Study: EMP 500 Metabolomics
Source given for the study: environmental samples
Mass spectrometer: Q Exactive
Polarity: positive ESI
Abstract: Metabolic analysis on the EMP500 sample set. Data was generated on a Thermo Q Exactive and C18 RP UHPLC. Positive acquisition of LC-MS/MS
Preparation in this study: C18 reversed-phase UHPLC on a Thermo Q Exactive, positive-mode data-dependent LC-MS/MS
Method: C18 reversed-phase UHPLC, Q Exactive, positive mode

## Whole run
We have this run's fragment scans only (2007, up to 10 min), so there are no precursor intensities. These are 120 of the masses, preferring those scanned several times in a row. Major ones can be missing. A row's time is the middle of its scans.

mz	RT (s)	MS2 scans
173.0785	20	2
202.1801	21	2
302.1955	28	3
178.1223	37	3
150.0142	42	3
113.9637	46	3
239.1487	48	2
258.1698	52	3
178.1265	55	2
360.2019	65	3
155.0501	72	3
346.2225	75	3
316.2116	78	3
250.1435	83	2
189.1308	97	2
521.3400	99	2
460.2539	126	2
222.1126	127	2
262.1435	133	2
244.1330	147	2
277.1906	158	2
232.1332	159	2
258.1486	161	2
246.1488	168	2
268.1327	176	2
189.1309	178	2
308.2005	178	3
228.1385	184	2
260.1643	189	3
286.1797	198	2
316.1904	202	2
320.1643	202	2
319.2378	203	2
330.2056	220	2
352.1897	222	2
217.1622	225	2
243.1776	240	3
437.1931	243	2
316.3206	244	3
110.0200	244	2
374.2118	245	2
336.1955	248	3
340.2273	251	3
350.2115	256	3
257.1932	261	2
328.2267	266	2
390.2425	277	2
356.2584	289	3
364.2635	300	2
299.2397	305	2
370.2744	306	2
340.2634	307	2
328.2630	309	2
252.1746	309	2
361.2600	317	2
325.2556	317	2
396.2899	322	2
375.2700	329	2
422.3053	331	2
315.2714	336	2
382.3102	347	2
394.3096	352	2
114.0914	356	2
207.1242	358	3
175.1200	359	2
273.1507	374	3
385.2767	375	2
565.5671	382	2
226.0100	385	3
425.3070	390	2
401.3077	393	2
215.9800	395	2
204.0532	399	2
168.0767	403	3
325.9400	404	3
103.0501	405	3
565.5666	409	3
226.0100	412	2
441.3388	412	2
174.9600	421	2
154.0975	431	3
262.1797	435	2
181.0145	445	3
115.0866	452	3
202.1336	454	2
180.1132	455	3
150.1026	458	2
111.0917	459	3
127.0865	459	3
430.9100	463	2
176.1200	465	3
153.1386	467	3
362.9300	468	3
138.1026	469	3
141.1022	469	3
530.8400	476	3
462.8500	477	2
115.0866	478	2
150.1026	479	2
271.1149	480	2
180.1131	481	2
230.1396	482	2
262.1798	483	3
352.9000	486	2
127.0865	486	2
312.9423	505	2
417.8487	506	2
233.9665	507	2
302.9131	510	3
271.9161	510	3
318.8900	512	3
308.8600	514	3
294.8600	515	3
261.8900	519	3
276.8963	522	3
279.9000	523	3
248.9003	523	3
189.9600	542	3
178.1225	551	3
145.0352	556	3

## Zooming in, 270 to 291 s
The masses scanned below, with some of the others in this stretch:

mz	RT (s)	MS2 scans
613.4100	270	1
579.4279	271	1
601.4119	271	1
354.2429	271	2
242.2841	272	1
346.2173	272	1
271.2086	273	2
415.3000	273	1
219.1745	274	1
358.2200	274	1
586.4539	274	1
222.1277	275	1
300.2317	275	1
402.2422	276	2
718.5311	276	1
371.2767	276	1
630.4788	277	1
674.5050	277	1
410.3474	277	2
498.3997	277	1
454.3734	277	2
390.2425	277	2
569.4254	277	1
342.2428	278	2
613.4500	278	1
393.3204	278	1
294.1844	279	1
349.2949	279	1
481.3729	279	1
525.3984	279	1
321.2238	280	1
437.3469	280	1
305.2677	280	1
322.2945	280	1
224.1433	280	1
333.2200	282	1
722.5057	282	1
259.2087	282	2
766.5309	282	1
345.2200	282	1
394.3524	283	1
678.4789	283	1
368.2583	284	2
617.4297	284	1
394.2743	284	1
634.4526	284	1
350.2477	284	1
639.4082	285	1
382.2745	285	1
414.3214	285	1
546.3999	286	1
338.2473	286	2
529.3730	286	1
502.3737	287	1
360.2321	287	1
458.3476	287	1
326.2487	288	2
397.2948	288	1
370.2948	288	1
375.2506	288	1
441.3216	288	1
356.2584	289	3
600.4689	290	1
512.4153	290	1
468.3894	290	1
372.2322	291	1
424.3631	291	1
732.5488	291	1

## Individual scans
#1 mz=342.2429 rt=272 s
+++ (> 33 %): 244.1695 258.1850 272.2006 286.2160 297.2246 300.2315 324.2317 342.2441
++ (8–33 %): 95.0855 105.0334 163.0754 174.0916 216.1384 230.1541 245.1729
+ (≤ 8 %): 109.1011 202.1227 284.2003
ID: The ion is C22H32NO2+.
Peak formulas, by exact mass:
  m/z 342.2441 C22H32NO2+ precursor
  m/z 324.2317 C22H30NO+ (loss of H2O)
  m/z 300.2315 C20H30NO+ (loss of C2H2O)
  m/z 286.2160 C19H28NO+ (loss of C3H4O)
  m/z 284.2003 C19H26NO+ (loss of C3H6O)
  m/z 272.2006 C18H26NO+ (loss of C4H6O)
  m/z 258.1850 C17H24NO+ (loss of C5H8O)
  m/z 244.1695 C16H22NO+ (loss of C6H10O)
  m/z 230.1541 C15H20NO+ (loss of C7H12O)
  m/z 216.1384 C14H18NO+ (loss of C8H14O)
  m/z 202.1227 C13H16NO+ (loss of C9H16O)
  m/z 174.0916 C11H12NO+ (loss of C11H20O)
  m/z 163.0754 C10H11O2+ (loss of C12H21N)
  m/z 109.1011 C8H13+
  m/z 105.0334 C7H5O+
  m/z 95.0855 C7H11+

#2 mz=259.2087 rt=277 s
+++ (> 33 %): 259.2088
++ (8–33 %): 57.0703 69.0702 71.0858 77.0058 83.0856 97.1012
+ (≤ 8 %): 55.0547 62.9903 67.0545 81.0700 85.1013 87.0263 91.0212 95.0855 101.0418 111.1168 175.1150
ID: Tentative composition C15H31OS+.
Peak formulas, by exact mass:
  m/z 259.2088 C15H31OS+ precursor
  m/z 175.1150 C9H19OS+ (loss of C6H12)
  m/z 111.1168 C8H15+ (loss of C7H16OS)
  m/z 101.0418 C5H9S+ (loss of C10H22O)
  m/z 97.1012 C7H13+ (loss of C8H18OS)
  m/z 95.0855 C7H11+
  m/z 91.0212 C3H7OS+ (loss of C12H24)
  m/z 87.0263 C4H7S+ (loss of C11H24O)
  m/z 85.1013 C6H13+ (loss of C9H18OS)
  m/z 83.0856 C6H11+ (loss of C9H20OS)
  m/z 81.0700 C6H9+
  m/z 77.0058 C2H5OS+ (loss of C13H26)
  m/z 71.0858 C5H11+ (loss of C10H20OS)
  m/z 69.0702 C5H9+ (loss of C10H22OS)
  m/z 67.0545 C5H7+
  m/z 62.9903 CH3OS+ (loss of C14H28)
  m/z 57.0703 C4H9+
  m/z 55.0547 C4H7+

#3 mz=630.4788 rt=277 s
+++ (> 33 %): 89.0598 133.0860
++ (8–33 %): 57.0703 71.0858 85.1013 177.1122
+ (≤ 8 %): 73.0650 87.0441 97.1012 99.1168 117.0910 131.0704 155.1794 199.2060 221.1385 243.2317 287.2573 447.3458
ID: Tentatively CCCCCCCCCCCOCCOCCOCCOCCOCCOCCOCCOCCOCCOCCO or a related isomer (C31H64O11, [M+NH4]+). Likely class: Organooxygen compounds.
Peak formulas, by exact mass:
  m/z 243.2317 C15H31O2+
  m/z 177.1122 C8H17O4+
  m/z 133.0860 C6H13O3+
  m/z 117.0910 C6H13O2+
  m/z 89.0598 C4H9O2+
  m/z 87.0441 C4H7O2+
  m/z 85.1013 C6H13+
  m/z 73.0650 C4H9O+
  m/z 71.0858 C5H11+
  m/z 57.0703 C4H9+

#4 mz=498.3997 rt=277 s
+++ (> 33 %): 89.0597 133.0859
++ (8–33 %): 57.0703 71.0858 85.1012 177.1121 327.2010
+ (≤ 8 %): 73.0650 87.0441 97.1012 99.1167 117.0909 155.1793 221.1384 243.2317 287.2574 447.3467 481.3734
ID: Tentatively CCCCCCCCCCCOCCOCCOCCOCCOCCOCCOCCO or a related isomer (C25H52O8, [M+NH4]+). Likely class: Organooxygen compounds.
Peak formulas, by exact mass:
  m/z 481.3734 C25H53O8+ (loss of NH3)
  m/z 327.2010 C14H31O8+ (loss of C11H25N)
  m/z 177.1121 C8H17O4+
  m/z 133.0859 C6H13O3+
  m/z 89.0597 C4H9O2+
  m/z 85.1012 C6H13+
  m/z 73.0650 C4H9O+
  m/z 71.0858 C5H11+
  m/z 57.0703 C4H9+

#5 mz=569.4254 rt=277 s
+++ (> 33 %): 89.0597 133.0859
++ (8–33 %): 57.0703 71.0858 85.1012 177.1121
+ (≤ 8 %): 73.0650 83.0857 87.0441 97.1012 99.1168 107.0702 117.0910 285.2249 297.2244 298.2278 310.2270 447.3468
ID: Tentatively CCCCCCCCCCCOCCOCCOCCOCCOCCOCCOCCOCCOCCO or a related isomer (C29H60O10, [M+H]+).
Peak formulas, by exact mass:
  m/z 177.1121 C8H17O4+
  m/z 133.0859 C6H13O3+
  m/z 117.0910 C6H13O2+
  m/z 89.0597 C4H9O2+
  m/z 87.0441 C4H7O2+
  m/z 85.1012 C6H13+
  m/z 73.0650 C4H9O+
  m/z 71.0858 C5H11+
  m/z 57.0703 C4H9+

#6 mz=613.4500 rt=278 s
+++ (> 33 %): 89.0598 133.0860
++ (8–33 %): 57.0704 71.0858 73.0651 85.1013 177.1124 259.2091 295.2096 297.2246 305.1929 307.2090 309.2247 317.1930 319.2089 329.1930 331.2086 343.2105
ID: Comes out with scan 3, and the two masses fit one molecule, C31H64O11, as [M+NH4]+ there and [M+H]+ here. So this ion is probably C31H65O11+.
Candidates for C31H64O11 [M+H]+, with the chance of each:
  CCCCCCCCCCCOCCOCCOCCOCCOCCOCCOCCOCCOCCOCCO (0.14)
  CCCCCCCCCCOCCCOCCOCCOCCOCCOCCOCCOCCOCCOCCO (in silico) (0.05)
  other (0.81)
Peak formulas, by exact mass:
  m/z 177.1124 C8H17O4+
  m/z 133.0860 C6H13O3+
  m/z 89.0598 C4H9O2+
  m/z 85.1013 C6H13+
  m/z 73.0651 C4H9O+
  m/z 71.0858 C5H11+
  m/z 57.0704 C4H9+

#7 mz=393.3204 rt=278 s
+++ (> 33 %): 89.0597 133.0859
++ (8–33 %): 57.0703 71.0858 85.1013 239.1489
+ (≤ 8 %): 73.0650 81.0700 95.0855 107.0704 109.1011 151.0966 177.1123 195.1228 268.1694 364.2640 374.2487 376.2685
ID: The ion is C21H45O6+. Likely class: Organooxygen compounds.
Peak formulas, by exact mass:
  m/z 239.1489 C10H23O6+ (loss of C11H22)
  m/z 151.0966 C6H15O4+
  m/z 95.0855 C7H11+
  m/z 85.1013 C6H13+
  m/z 71.0858 C5H11+
  m/z 57.0703 C4H9+

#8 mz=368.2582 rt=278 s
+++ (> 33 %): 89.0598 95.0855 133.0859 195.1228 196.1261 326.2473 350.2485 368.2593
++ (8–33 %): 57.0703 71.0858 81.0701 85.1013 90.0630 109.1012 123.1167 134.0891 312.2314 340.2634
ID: Tentative composition C24H34NO2+.
Peak formulas, by exact mass:
  m/z 368.2593 C24H34NO2+ precursor
  m/z 350.2485 C24H32NO+ (loss of H2O)
  m/z 340.2634 C23H34NO+ (loss of CO)
  m/z 326.2473 C22H32NO+ (loss of C2H2O)
  m/z 312.2314 C21H30NO+ (loss of C3H4O)
  m/z 123.1167 C9H15+
  m/z 109.1012 C8H13+
  m/z 95.0855 C7H11+
  m/z 85.1013 C6H13+
  m/z 81.0701 C6H9+
  m/z 71.0858 C5H11+
  m/z 57.0703 C4H9+

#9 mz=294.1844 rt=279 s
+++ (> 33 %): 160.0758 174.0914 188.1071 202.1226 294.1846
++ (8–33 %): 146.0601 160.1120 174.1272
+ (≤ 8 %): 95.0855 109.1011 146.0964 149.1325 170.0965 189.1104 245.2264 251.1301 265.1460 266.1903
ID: Likely formula C20H23NO ([M+H]+, ion C20H24NO+).
Peak formulas, by exact mass:
  m/z 294.1846 C20H24NO+ precursor
  m/z 266.1903 C19H24N+ (loss of CO)
  m/z 202.1226 C13H16NO+ (loss of C7H8)
  m/z 188.1071 C12H14NO+ (loss of C8H10)
  m/z 174.1272 C12H16N+ (loss of C8H8O)
  m/z 174.0914 C11H12NO+ (loss of C9H12)
  m/z 160.1120 C11H14N+ (loss of C9H10O)
  m/z 160.0758 C10H10NO+ (loss of C10H14)
  m/z 146.0964 C10H12N+ (loss of C10H12O)
  m/z 146.0601 C9H8NO+ (loss of C11H16)

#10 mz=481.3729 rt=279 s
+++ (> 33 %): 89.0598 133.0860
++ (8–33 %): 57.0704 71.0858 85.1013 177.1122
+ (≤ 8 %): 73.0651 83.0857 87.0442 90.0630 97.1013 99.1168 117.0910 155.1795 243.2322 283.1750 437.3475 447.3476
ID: Appears at about the same time as scan 4, and together they fit one molecule, C25H52O8, as [M+NH4]+ there and [M+H]+ here. So this ion is probably C25H53O8+.
Peak formulas, by exact mass:
  m/z 177.1122 C8H17O4+
  m/z 133.0860 C6H13O3+
  m/z 89.0598 C4H9O2+
  m/z 85.1013 C6H13+
  m/z 73.0651 C4H9O+
  m/z 71.0858 C5H11+
  m/z 57.0704 C4H9+

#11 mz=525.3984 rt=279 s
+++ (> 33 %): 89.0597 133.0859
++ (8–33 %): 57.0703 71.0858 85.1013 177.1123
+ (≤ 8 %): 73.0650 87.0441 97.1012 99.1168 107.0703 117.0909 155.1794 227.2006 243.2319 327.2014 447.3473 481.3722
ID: Likely formula C27H56O9 ([M+H]+, ion C27H57O9+).
Candidates for C27H56O9 [M+H]+, with the chance of each:
  CCCCCCCCCCCOCCOCCOCCOCCOCCOCCOCCOCCO (0.43)
  other (0.57)
Peak formulas, by exact mass:
  m/z 227.2006 C14H27O2+
  m/z 177.1123 C8H17O4+
  m/z 133.0859 C6H13O3+
  m/z 117.0909 C6H13O2+
  m/z 89.0597 C4H9O2+
  m/z 87.0441 C4H7O2+
  m/z 85.1013 C6H13+
  m/z 73.0650 C4H9O+
  m/z 71.0858 C5H11+
  m/z 57.0703 C4H9+

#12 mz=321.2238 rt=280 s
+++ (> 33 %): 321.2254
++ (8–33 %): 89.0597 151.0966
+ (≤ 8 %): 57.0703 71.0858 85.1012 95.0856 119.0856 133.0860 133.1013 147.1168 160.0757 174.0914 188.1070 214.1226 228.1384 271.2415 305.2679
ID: Fragments with one fitting formula: 147.1168 C11H15+, 133.1013 C10H13+, 119.0856 C9H11+, 95.0856 C7H11+, 89.0597 C4H9O2+, 85.1012 C6H13+, 71.0858 C5H11+, 57.0703 C4H9+. Often a marker: 89.0597 (polyethylene glycol unit); isomers are possible.

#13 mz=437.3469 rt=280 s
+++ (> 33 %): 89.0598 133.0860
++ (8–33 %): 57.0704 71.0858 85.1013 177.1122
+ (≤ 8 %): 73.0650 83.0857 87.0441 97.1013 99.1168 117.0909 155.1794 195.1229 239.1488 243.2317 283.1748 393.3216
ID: Tentatively CCCCCCCCCCCOCCOCCOCCOCCOCCOCCO or a related isomer (C23H48O7, [M+H]+). Likely class: Organooxygen compounds.
Peak formulas, by exact mass:
  m/z 177.1122 C8H17O4+
  m/z 133.0860 C6H13O3+
  m/z 89.0598 C4H9O2+
  m/z 85.1013 C6H13+
  m/z 73.0650 C4H9O+
  m/z 71.0858 C5H11+
  m/z 57.0704 C4H9+

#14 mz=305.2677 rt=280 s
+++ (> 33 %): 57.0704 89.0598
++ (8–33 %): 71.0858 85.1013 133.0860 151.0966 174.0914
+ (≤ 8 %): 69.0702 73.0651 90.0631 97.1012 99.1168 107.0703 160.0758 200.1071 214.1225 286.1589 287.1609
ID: [M+H]+ of C17H36O4; probably 2-[2-(2-undecoxyethoxy)ethoxy]ethanol, CCCCCCCCCCCOCCOCCOCCO or a near isomer.
Peak formulas, by exact mass:
  m/z 151.0966 C6H15O4+ (loss of C11H22)
  m/z 107.0703 C4H11O3+ (loss of C13H26O)
  m/z 85.1013 C6H13+
  m/z 71.0858 C5H11+
  m/z 57.0704 C4H9+

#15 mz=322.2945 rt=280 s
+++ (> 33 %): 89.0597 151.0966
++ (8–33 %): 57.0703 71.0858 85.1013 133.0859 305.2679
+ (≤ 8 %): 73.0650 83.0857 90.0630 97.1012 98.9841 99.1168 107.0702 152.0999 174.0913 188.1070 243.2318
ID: Appears at about the same time as scan 14, and together they fit one molecule, C17H36O4, as [M+H]+ there and [M+NH4]+ here. [M+NH4]+ of C17H36O4; probably 2-[2-(2-undecoxyethoxy)ethoxy]ethanol, CCCCCCCCCCCOCCOCCOCCO or a near isomer. Likely class: Organooxygen compounds.
Peak formulas, by exact mass:
  m/z 305.2679 C17H37O4+ (loss of NH3)
  m/z 151.0966 C6H15O4+ (loss of C11H25N)
  m/z 107.0702 C4H11O3+
  m/z 85.1013 C6H13+
  m/z 71.0858 C5H11+
  m/z 57.0703 C4H9+

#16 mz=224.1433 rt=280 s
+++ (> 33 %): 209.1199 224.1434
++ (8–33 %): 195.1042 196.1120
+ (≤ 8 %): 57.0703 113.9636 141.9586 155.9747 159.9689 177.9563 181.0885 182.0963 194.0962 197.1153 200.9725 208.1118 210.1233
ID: Likely formula C16H17N ([M+H]+, ion C16H18N+).
Peak formulas, by exact mass:
  m/z 224.1434 C16H18N+ precursor
  m/z 209.1199 C15H15N+•
  m/z 196.1120 C14H14N+ (loss of C2H4)
  m/z 195.1042 C14H13N+•
  m/z 194.0962 C14H12N+ (loss of C2H6)
  m/z 182.0963 C13H12N+ (loss of C3H6)

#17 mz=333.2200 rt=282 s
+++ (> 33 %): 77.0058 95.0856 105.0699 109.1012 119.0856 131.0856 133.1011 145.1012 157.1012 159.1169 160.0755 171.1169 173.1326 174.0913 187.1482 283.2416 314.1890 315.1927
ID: Fragments with one fitting formula: 173.1326 C13H17+, 171.1169 C13H15+, 159.1169 C12H15+, 157.1012 C12H13+, 145.1012 C11H13+, 133.1011 C10H13+, 131.0856 C10H11+, 119.0856 C9H11+, 109.1012 C8H13+, 105.0699 C8H9+, 95.0856 C7H11+.

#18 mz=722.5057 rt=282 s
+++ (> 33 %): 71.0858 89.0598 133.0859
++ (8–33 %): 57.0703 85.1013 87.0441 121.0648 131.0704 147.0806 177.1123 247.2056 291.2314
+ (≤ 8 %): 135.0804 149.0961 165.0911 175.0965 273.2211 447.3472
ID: Tentatively CCCCCCCCCc1ccc(OCCOCCOCCOCCOCCOCCOCCOCCOCCOCCOCCO)cc1 or a related isomer (C37H68O12, [M+NH4]+). Likely class: Phenol ethers.
Candidates for C37H68O12 [M+NH4]+, with the chance of each:
  CCCCCCCCCc1ccc(OCCOCCOCCOCCOCCOCCOCCOCCOCCOCCOCCO)cc1 (0.37)
  CCCCCCC(C)(C)c1ccc(OCCOCCOCCOCCOCCOCCOCCOCCOCCOCCOCCO)cc1 (0.11)
  CCC(C)CCC(CC)c1ccc(OCCOCCOCCOCCOCCOCCOCCOCCOCCOCCOCCO)cc1 (0.06)
  other (0.46)
Peak formulas, by exact mass:
  m/z 291.2314 C19H31O2+
  m/z 247.2056 C17H27O+
  m/z 177.1123 C8H17O4+
  m/z 175.0965 C8H15O4+
  m/z 165.0911 C10H13O2+
  m/z 149.0961 C10H13O+
  m/z 147.0806 C10H11O+
  m/z 133.0859 C6H13O3+
  m/z 131.0704 C6H11O3+
  m/z 121.0648 C8H9O+
  m/z 89.0598 C4H9O2+
  m/z 87.0441 C4H7O2+
  m/z 85.1013 C6H13+
  m/z 71.0858 C5H11+
  m/z 57.0703 C4H9+

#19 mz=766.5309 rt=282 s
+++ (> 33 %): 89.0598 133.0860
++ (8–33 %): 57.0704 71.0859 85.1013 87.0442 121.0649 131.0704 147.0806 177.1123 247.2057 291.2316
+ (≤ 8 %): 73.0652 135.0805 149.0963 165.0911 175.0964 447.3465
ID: Tentatively CCCCCCCCCc1ccc(OCCOCCOCCOCCOCCOCCOCCOCCOCCOCCOCCOCCO)cc1 or a related isomer (C39H72O13, [M+NH4]+).
Candidates for C39H72O13 [M+NH4]+, with the chance of each:
  CCCCCCCCCc1ccc(OCCOCCOCCOCCOCCOCCOCCOCCOCCOCCOCCOCCO)cc1 (0.33)
  CCCCCCC(C)(C)c1ccc(OCCOCCOCCOCCOCCOCCOCCOCCOCCOCCOCCOCCO)cc1 (0.04)
  other (0.63)
Peak formulas, by exact mass:
  m/z 291.2316 C19H31O2+
  m/z 247.2057 C17H27O+
  m/z 177.1123 C8H17O4+
  m/z 175.0964 C8H15O4+
  m/z 165.0911 C10H13O2+
  m/z 149.0963 C10H13O+
  m/z 147.0806 C10H11O+
  m/z 135.0805 C9H11O+
  m/z 133.0860 C6H13O3+
  m/z 131.0704 C6H11O3+
  m/z 121.0649 C8H9O+
  m/z 89.0598 C4H9O2+
  m/z 87.0442 C4H7O2+
  m/z 85.1013 C6H13+
  m/z 71.0859 C5H11+
  m/z 57.0704 C4H9+

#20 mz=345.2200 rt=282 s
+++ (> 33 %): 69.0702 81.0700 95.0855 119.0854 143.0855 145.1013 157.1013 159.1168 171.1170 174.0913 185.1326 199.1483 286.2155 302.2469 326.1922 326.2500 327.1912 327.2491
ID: Fragments with one fitting formula: 171.1170 C13H15+, 159.1168 C12H15+, 157.1013 C12H13+, 145.1013 C11H13+, 143.0855 C11H11+, 119.0854 C9H11+, 95.0855 C7H11+, 81.0700 C6H9+, 69.0702 C5H9+.

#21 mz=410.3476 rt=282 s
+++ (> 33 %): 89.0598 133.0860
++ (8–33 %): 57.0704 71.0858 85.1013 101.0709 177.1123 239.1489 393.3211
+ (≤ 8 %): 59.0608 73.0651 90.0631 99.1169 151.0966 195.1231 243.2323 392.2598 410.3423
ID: Tentatively 2-[2-[2-[2-(2-undecoxyethoxy)ethoxy]ethoxy]ethoxy]ethanol, CCCCCCCCCCCOCCOCCOCCOCCOCCO or a related isomer (C21H44O6, [M+NH4]+). Likely class: Organooxygen compounds.
Peak formulas, by exact mass:
  m/z 393.3211 C21H45O6+ (loss of NH3)
  m/z 239.1489 C10H23O6+ (loss of C11H25N)
  m/z 85.1013 C6H13+
  m/z 71.0858 C5H11+
  m/z 57.0704 C4H9+

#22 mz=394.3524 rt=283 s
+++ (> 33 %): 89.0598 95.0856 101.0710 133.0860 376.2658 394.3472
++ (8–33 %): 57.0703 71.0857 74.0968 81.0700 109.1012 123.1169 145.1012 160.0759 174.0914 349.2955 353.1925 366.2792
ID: Tentative composition C21H48NO5+. A better scan would help confirm this.
Candidates for C21H44O5 [M+NH4]+, with the chance of each:
  2-[2-[2-(2-tridecoxyethoxy)ethoxy]ethoxy]ethanol, CCCCCCCCCCCCCOCCOCCOCCOCCO (0.24)
  1-[2-[2-[2-(2-propoxyethoxy)ethoxy]ethoxy]ethoxy]decane, CCCCCCCCCCOCCOCCOCCOCCOCCC (0.03)
  other (0.73)
Peak formulas, by exact mass:
  m/z 349.2955 C19H41O5+ (loss of C2H7N)
  m/z 145.1012 C11H13+
  m/z 123.1169 C9H15+
  m/z 109.1012 C8H13+
  m/z 95.0856 C7H11+
  m/z 81.0700 C6H9+
  m/z 71.0857 C5H11+
  m/z 57.0703 C4H9+

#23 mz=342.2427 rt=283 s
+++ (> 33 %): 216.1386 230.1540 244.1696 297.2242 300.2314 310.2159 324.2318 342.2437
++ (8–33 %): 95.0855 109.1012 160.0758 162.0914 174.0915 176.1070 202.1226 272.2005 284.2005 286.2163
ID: Likely formula C22H31NO2 ([M+H]+, ion C22H32NO2+).
Peak formulas, by exact mass:
  m/z 342.2437 C22H32NO2+ precursor
  m/z 324.2318 C22H30NO+ (loss of H2O)
  m/z 310.2159 C21H28NO+ (loss of CH4O)
  m/z 300.2314 C20H30NO+ (loss of C2H2O)
  m/z 286.2163 C19H28NO+ (loss of C3H4O)
  m/z 284.2005 C19H26NO+ (loss of C3H6O)
  m/z 272.2005 C18H26NO+ (loss of C4H6O)
  m/z 244.1696 C16H22NO+ (loss of C6H10O)
  m/z 230.1540 C15H20NO+ (loss of C7H12O)
  m/z 216.1386 C14H18NO+ (loss of C8H14O)
  m/z 202.1226 C13H16NO+ (loss of C9H16O)
  m/z 176.1070 C11H14NO+ (loss of C11H18O)
  m/z 174.0915 C11H12NO+ (loss of C11H20O)
  m/z 162.0914 C10H12NO+ (loss of C12H20O)
  m/z 160.0758 C10H10NO+ (loss of C12H22O)
  m/z 109.1012 C8H13+
  m/z 95.0855 C7H11+

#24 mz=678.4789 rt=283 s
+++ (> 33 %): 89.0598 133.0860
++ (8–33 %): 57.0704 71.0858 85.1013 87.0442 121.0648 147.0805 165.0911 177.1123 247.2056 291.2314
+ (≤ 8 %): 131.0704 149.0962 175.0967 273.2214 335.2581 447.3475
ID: Tentatively CCCCCCCCCc1ccc(OCCOCCOCCOCCOCCOCCOCCOCCOCCOCCO)cc1 or a related isomer (C35H64O11, [M+NH4]+). Likely class: Phenol ethers.
Candidates for C35H64O11 [M+NH4]+, with the chance of each:
  CCCCCCCCCc1ccc(OCCOCCOCCOCCOCCOCCOCCOCCOCCOCCO)cc1 (0.18)
  CCCCCCC(C)(C)c1ccc(OCCOCCOCCOCCOCCOCCOCCOCCOCCOCCO)cc1 (0.14)
  CC(C)CC(C)CC(C)c1ccc(OCCOCCOCCOCCOCCOCCOCCOCCOCCOCCO)cc1 (0.06)
  other (0.62)
Peak formulas, by exact mass:
  m/z 335.2581 C21H35O3+
  m/z 291.2314 C19H31O2+
  m/z 247.2056 C17H27O+
  m/z 177.1123 C8H17O4+
  m/z 175.0967 C8H15O4+
  m/z 165.0911 C10H13O2+
  m/z 149.0962 C10H13O+
  m/z 147.0805 C10H11O+
  m/z 133.0860 C6H13O3+
  m/z 131.0704 C6H11O3+
  m/z 121.0648 C8H9O+
  m/z 89.0598 C4H9O2+
  m/z 87.0442 C4H7O2+
  m/z 85.1013 C6H13+
  m/z 71.0858 C5H11+
  m/z 57.0704 C4H9+

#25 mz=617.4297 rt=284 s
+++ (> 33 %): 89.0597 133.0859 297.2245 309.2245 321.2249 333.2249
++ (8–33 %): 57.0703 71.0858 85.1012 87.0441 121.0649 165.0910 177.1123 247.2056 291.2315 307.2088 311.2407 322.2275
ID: Fragments with one fitting formula: 133.0859 C6H13O3+, 121.0649 C8H9O+, 89.0597 C4H9O2+, 87.0441 C4H7O2+, 85.1012 C6H13+, 71.0858 C5H11+, 57.0703 C4H9+. Often a marker: 133.0859 (polyethylene glycol unit), 89.0597 (polyethylene glycol unit); isomers are possible.

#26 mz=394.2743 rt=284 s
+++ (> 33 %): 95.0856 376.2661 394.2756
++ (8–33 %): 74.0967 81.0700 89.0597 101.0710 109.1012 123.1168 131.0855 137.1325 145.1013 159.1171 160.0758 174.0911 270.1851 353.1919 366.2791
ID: Tentative composition C26H36NO2+. A better scan would help confirm this.
Peak formulas, by exact mass:
  m/z 394.2756 C26H36NO2+ precursor
  m/z 366.2791 C25H36NO+ (loss of CO)
  m/z 270.1851 C18H24NO+ (loss of C8H12O)
  m/z 174.0911 C11H12NO+
  m/z 160.0758 C10H10NO+
  m/z 159.1171 C12H15+
  m/z 145.1013 C11H13+
  m/z 137.1325 C10H17+
  m/z 131.0855 C10H11+
  m/z 123.1168 C9H15+
  m/z 109.1012 C8H13+
  m/z 95.0856 C7H11+
  m/z 81.0700 C6H9+
  m/z 74.0967 C4H12N+

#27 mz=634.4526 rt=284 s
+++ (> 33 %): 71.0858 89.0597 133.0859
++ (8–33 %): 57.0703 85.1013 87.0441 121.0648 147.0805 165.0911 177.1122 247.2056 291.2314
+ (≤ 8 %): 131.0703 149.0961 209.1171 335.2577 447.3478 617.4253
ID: [M+NH4]+, C33H60O10, c1(OCCOCCOCCOCCOCCOCCOCCOCCOCCO)ccc(CCCCCCCCC)cc1, Nonoxynol-9 [level 2]. Belongs to Benzenoids / Phenol ethers.
Peak formulas, by exact mass:
  m/z 617.4253 C33H61O10+ (loss of NH3)
  m/z 335.2577 C21H35O3+ (*CCOCCOCCOc1ccc(CCCCCCCCC)cc1)
  m/z 291.2314 C19H31O2+ (*CCOCCOc1ccc(CCCCCCCCC)cc1)
  m/z 247.2056 C17H27O+ (*CCOc1ccc(CCCCCCCCC)cc1)
  m/z 209.1171 C12H17O3+
  m/z 177.1122 C8H17O4+ (*CCOCCOCCOCCO)
  m/z 165.0911 C10H13O2+
  m/z 149.0961 C10H13O+
  m/z 147.0805 C10H11O+
  m/z 133.0859 C6H13O3+ (*CCOCCOCCO)
  m/z 131.0703 C6H11O3+
  m/z 121.0648 C8H9O+
  m/z 89.0597 C4H9O2+ (*CCOCCO)
  m/z 87.0441 C4H7O2+
  m/z 85.1013 C6H13+ (*CCCCCC)
  m/z 71.0858 C5H11+ (*CCCCC)
  m/z 57.0703 C4H9+ (*CCCC)

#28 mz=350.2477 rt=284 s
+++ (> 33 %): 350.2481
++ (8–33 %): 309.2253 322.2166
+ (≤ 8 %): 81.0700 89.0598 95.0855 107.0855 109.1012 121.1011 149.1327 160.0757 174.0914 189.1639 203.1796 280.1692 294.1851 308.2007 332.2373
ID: Tentative composition C24H32NO+. This ion alone may not settle the call.
Peak formulas, by exact mass:
  m/z 350.2481 C24H32NO+ precursor
  m/z 332.2373 C24H30N+ (loss of H2O)
  m/z 322.2166 C22H28NO+ (loss of C2H4)
  m/z 308.2007 C21H26NO+ (loss of C3H6)
  m/z 294.1851 C20H24NO+ (loss of C4H8)
  m/z 280.1692 C19H22NO+ (loss of C5H10)
  m/z 203.1796 C15H23+ (loss of C9H9NO)
  m/z 189.1639 C14H21+ (loss of C10H11NO)
  m/z 174.0914 C11H12NO+ (loss of C13H20)
  m/z 160.0757 C10H10NO+ (loss of C14H22)
  m/z 149.1327 C11H17+
  m/z 121.1011 C9H13+
  m/z 109.1012 C8H13+
  m/z 107.0855 C8H11+
  m/z 95.0855 C7H11+
  m/z 81.0700 C6H9+

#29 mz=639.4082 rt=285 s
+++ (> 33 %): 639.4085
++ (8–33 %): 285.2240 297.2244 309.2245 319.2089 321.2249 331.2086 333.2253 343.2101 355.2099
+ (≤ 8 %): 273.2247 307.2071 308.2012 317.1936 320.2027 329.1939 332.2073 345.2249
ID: Comes out with scan 27, and the two masses fit one molecule, C33H60O10, as [M+NH4]+ there and [M+Na]+ here. So this ion is probably C33H60NaO10+.

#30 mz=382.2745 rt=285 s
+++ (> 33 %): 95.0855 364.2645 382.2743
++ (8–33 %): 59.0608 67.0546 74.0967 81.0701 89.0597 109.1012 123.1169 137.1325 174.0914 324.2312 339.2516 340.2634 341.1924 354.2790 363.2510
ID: The ion is C25H36NO2+.
Peak formulas, by exact mass:
  m/z 382.2743 C25H36NO2+ precursor
  m/z 364.2645 C25H34NO+ (loss of H2O)
  m/z 354.2790 C24H36NO+ (loss of CO)
  m/z 340.2634 C23H34NO+ (loss of C2H2O)
  m/z 324.2312 C22H30NO+ (loss of C3H6O)
  m/z 174.0914 C11H12NO+
  m/z 137.1325 C10H17+
  m/z 123.1169 C9H15+
  m/z 109.1012 C8H13+
  m/z 95.0855 C7H11+
  m/z 81.0701 C6H9+
  m/z 74.0967 C4H12N+
  m/z 67.0546 C5H7+

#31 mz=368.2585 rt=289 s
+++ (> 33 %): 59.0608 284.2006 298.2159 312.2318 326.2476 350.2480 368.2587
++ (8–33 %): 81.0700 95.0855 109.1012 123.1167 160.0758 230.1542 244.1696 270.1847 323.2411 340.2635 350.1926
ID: Tentative composition C24H34NO2+.
Peak formulas, by exact mass:
  m/z 368.2587 C24H34NO2+ precursor
  m/z 350.2480 C24H32NO+ (loss of H2O)
  m/z 340.2635 C23H34NO+ (loss of CO)
  m/z 326.2476 C22H32NO+ (loss of C2H2O)
  m/z 312.2318 C21H30NO+ (loss of C3H4O)
  m/z 298.2159 C20H28NO+ (loss of C4H6O)
  m/z 284.2006 C19H26NO+ (loss of C5H8O)
  m/z 270.1847 C18H24NO+ (loss of C6H10O)
  m/z 244.1696 C16H22NO+ (loss of C8H12O)
  m/z 230.1542 C15H20NO+ (loss of C9H14O)
  m/z 160.0758 C10H10NO+
  m/z 123.1167 C9H15+
  m/z 109.1012 C8H13+
  m/z 95.0855 C7H11+
  m/z 81.0700 C6H9+

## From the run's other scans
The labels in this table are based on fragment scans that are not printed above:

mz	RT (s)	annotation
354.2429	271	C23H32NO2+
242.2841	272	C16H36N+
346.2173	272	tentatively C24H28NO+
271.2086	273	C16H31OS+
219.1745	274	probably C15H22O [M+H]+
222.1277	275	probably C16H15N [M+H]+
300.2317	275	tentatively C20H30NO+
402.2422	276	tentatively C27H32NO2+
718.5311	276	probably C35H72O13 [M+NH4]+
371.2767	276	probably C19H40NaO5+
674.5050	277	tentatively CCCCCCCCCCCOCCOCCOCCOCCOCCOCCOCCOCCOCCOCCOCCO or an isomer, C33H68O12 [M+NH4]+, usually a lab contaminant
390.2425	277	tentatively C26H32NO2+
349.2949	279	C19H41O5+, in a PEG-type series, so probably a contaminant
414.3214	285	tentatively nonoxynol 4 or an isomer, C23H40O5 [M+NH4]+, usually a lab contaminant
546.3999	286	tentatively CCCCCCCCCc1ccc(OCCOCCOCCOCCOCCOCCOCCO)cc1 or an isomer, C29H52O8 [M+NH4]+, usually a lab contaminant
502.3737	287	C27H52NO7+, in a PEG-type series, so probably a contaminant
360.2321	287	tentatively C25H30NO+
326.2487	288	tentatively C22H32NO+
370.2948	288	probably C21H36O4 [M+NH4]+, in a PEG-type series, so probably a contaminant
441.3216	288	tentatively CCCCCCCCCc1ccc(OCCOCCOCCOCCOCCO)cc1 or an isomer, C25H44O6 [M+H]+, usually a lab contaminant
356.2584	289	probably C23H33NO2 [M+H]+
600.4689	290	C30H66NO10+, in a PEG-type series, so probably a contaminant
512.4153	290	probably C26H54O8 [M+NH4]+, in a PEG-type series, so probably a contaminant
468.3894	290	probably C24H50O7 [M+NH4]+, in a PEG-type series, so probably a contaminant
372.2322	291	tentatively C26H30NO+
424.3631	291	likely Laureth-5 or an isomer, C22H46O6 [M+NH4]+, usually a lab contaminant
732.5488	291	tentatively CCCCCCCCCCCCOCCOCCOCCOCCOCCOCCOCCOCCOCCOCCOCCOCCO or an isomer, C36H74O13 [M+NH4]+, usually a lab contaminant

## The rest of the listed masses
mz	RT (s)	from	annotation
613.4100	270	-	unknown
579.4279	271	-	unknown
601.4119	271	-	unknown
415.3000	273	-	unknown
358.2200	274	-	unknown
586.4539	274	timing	probably [M+NH4]+ of the molecule that gives 569.4254 (tentatively CCCCCCCCCCCOCCOCCOCCOCCOCCOCCOCCOCCOCCO or an isomer), usually a lab contaminant
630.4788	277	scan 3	tentatively CCCCCCCCCCCOCCOCCOCCOCCOCCOCCOCCOCCOCCOCCO or an isomer, C31H64O11 [M+NH4]+, usually a lab contaminant
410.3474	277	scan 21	tentatively 2-[2-[2-[2-(2-undecoxyethoxy)ethoxy]ethoxy]ethoxy]ethanol or an isomer, C21H44O6 [M+NH4]+, usually a lab contaminant
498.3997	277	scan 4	tentatively CCCCCCCCCCCOCCOCCOCCOCCOCCOCCOCCO or an isomer, C25H52O8 [M+NH4]+, usually a lab contaminant
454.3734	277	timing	probably [M+NH4]+ of the molecule that gives 437.3469 (tentatively CCCCCCCCCCCOCCOCCOCCOCCOCCOCCO or an isomer), usually a lab contaminant
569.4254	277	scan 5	tentatively CCCCCCCCCCCOCCOCCOCCOCCOCCOCCOCCOCCOCCO or an isomer, C29H60O10 [M+H]+, usually a lab contaminant
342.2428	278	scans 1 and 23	probably C22H31NO2 [M+H]+
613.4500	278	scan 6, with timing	probably [M+H]+ of the molecule that gives 630.4788 (tentatively CCCCCCCCCCCOCCOCCOCCOCCOCCOCCOCCOCCOCCOCCO or an isomer), usually a lab contaminant
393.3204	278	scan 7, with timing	probably [M+H]+ of the molecule that gives 410.3474 (C21H44O6), usually a lab contaminant
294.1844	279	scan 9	probably C20H23NO [M+H]+
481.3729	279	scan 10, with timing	probably [M+H]+ of the molecule that gives 498.3997 (tentatively CCCCCCCCCCCOCCOCCOCCOCCOCCOCCOCCO or an isomer), usually a lab contaminant
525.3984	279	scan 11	probably C27H56O9 [M+H]+, in a PEG-type series, so probably a contaminant
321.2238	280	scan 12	unknown
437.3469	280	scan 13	tentatively CCCCCCCCCCCOCCOCCOCCOCCOCCOCCO or an isomer, C23H48O7 [M+H]+, usually a lab contaminant
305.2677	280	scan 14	likely 2-[2-(2-undecoxyethoxy)ethoxy]ethanol or an isomer, C17H36O4 [M+H]+, usually a lab contaminant
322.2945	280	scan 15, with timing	probably [M+NH4]+ of the molecule that gives 305.2677 (likely 2-[2-(2-undecoxyethoxy)ethoxy]ethanol or an isomer), usually a lab contaminant
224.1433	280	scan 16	probably C16H17N [M+H]+
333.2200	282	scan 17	unknown
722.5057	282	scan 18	tentatively CCCCCCCCCc1ccc(OCCOCCOCCOCCOCCOCCOCCOCCOCCOCCOCCO)cc1 or an isomer, C37H68O12 [M+NH4]+, usually a lab contaminant
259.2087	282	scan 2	tentatively C15H31OS+
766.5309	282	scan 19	tentatively CCCCCCCCCc1ccc(OCCOCCOCCOCCOCCOCCOCCOCCOCCOCCOCCOCCO)cc1 or an isomer, C39H72O13 [M+NH4]+, usually a lab contaminant
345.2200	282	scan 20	unknown
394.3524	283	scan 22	tentatively C21H48NO5+
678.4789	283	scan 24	tentatively CCCCCCCCCc1ccc(OCCOCCOCCOCCOCCOCCOCCOCCOCCOCCO)cc1 or an isomer, C35H64O11 [M+NH4]+, usually a lab contaminant
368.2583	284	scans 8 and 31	tentatively C24H34NO2+
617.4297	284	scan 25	unknown
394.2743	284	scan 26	tentatively C26H36NO2+
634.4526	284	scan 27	putatively Nonoxynol-9, C33H60O10 [M+NH4]+, usually a lab contaminant
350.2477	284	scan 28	tentatively C24H32NO+
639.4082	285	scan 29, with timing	probably [M+Na]+ of the molecule that gives 634.4526 (putatively Nonoxynol-9), usually a lab contaminant
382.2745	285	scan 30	C25H36NO2+
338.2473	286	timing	probably [M+H-H2O]+ of the molecule that gives 356.2584 (C23H33NO2)
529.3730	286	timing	probably [M+H]+ of the molecule that gives 546.3999 (tentatively CCCCCCCCCc1ccc(OCCOCCOCCOCCOCCOCCOCCO)cc1 or an isomer), usually a lab contaminant
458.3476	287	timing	probably [M+NH4]+ of the molecule that gives 441.3216 (tentatively CCCCCCCCCc1ccc(OCCOCCOCCOCCOCCO)cc1 or an isomer), usually a lab contaminant
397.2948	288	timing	probably [M+H]+ of the molecule that gives 414.3214 (tentatively nonoxynol 4 or an isomer), usually a lab contaminant
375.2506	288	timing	probably [M+Na]+ of the molecule that gives 370.2948 (C21H36O4), in a PEG-type series, so probably a contaminant

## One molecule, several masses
- At 277 s, 2 masses probably come from one molecule, tentatively CCCCCCCCCCCOCCOCCOCCOCCOCCOCCOCCOCCOCCOCCO or an isomer (C31H64O11), usually a lab contaminant: 630.4788 [M+NH4]+ and 613.4500 [M+H]+.
- At 277 s, 2 masses probably come from one molecule, tentatively 2-[2-[2-[2-(2-undecoxyethoxy)ethoxy]ethoxy]ethoxy]ethanol or an isomer (C21H44O6), usually a lab contaminant: 410.3474 [M+NH4]+ and 393.3204 [M+H]+.
- At 277 s, 2 masses probably come from one molecule, tentatively CCCCCCCCCCCOCCOCCOCCOCCOCCOCCOCCO or an isomer (C25H52O8), usually a lab contaminant: 498.3997 [M+NH4]+ and 481.3729 [M+H]+.
- At 277 s, 2 masses probably come from one molecule, tentatively CCCCCCCCCCCOCCOCCOCCOCCOCCOCCOCCOCCOCCO or an isomer (C29H60O10), usually a lab contaminant: 569.4254 [M+H]+ and 586.4539 [M+NH4]+.
- At 280 s, 2 masses probably come from one molecule, tentatively CCCCCCCCCCCOCCOCCOCCOCCOCCOCCO or an isomer (C23H48O7), usually a lab contaminant: 437.3469 [M+H]+ and 454.3734 [M+NH4]+.
- At 280 s, 2 masses probably come from one molecule, likely 2-[2-(2-undecoxyethoxy)ethoxy]ethanol or an isomer (C17H36O4), usually a lab contaminant: 305.2677 [M+H]+ and 322.2945 [M+NH4]+.
- At 284 s, 2 masses probably come from one molecule, putatively Nonoxynol-9 (C33H60O10), usually a lab contaminant: 634.4526 [M+NH4]+ and 639.4082 [M+Na]+.
- At 285 s, 2 masses probably come from one molecule, tentatively nonoxynol 4 or an isomer (C23H40O5), usually a lab contaminant: 414.3214 [M+NH4]+ and 397.2948 [M+H]+.
- At 286 s, 2 masses probably come from one molecule, tentatively CCCCCCCCCc1ccc(OCCOCCOCCOCCOCCOCCOCCO)cc1 or an isomer (C29H52O8), usually a lab contaminant: 546.3999 [M+NH4]+ and 529.3730 [M+H]+.
- At 288 s, 2 masses probably come from one molecule, C21H36O4, in a PEG-type series, so probably a contaminant: 370.2948 [M+NH4]+ and 375.2506 [M+Na]+.
- At 288 s, 2 masses probably come from one molecule, tentatively CCCCCCCCCc1ccc(OCCOCCOCCOCCOCCO)cc1 or an isomer (C25H44O6), usually a lab contaminant: 441.3216 [M+H]+ and 458.3476 [M+NH4]+.
- At 289 s, 2 masses probably come from one molecule, C23H33NO2: 356.2584 [M+H]+ and 338.2473 [M+H-H2O]+.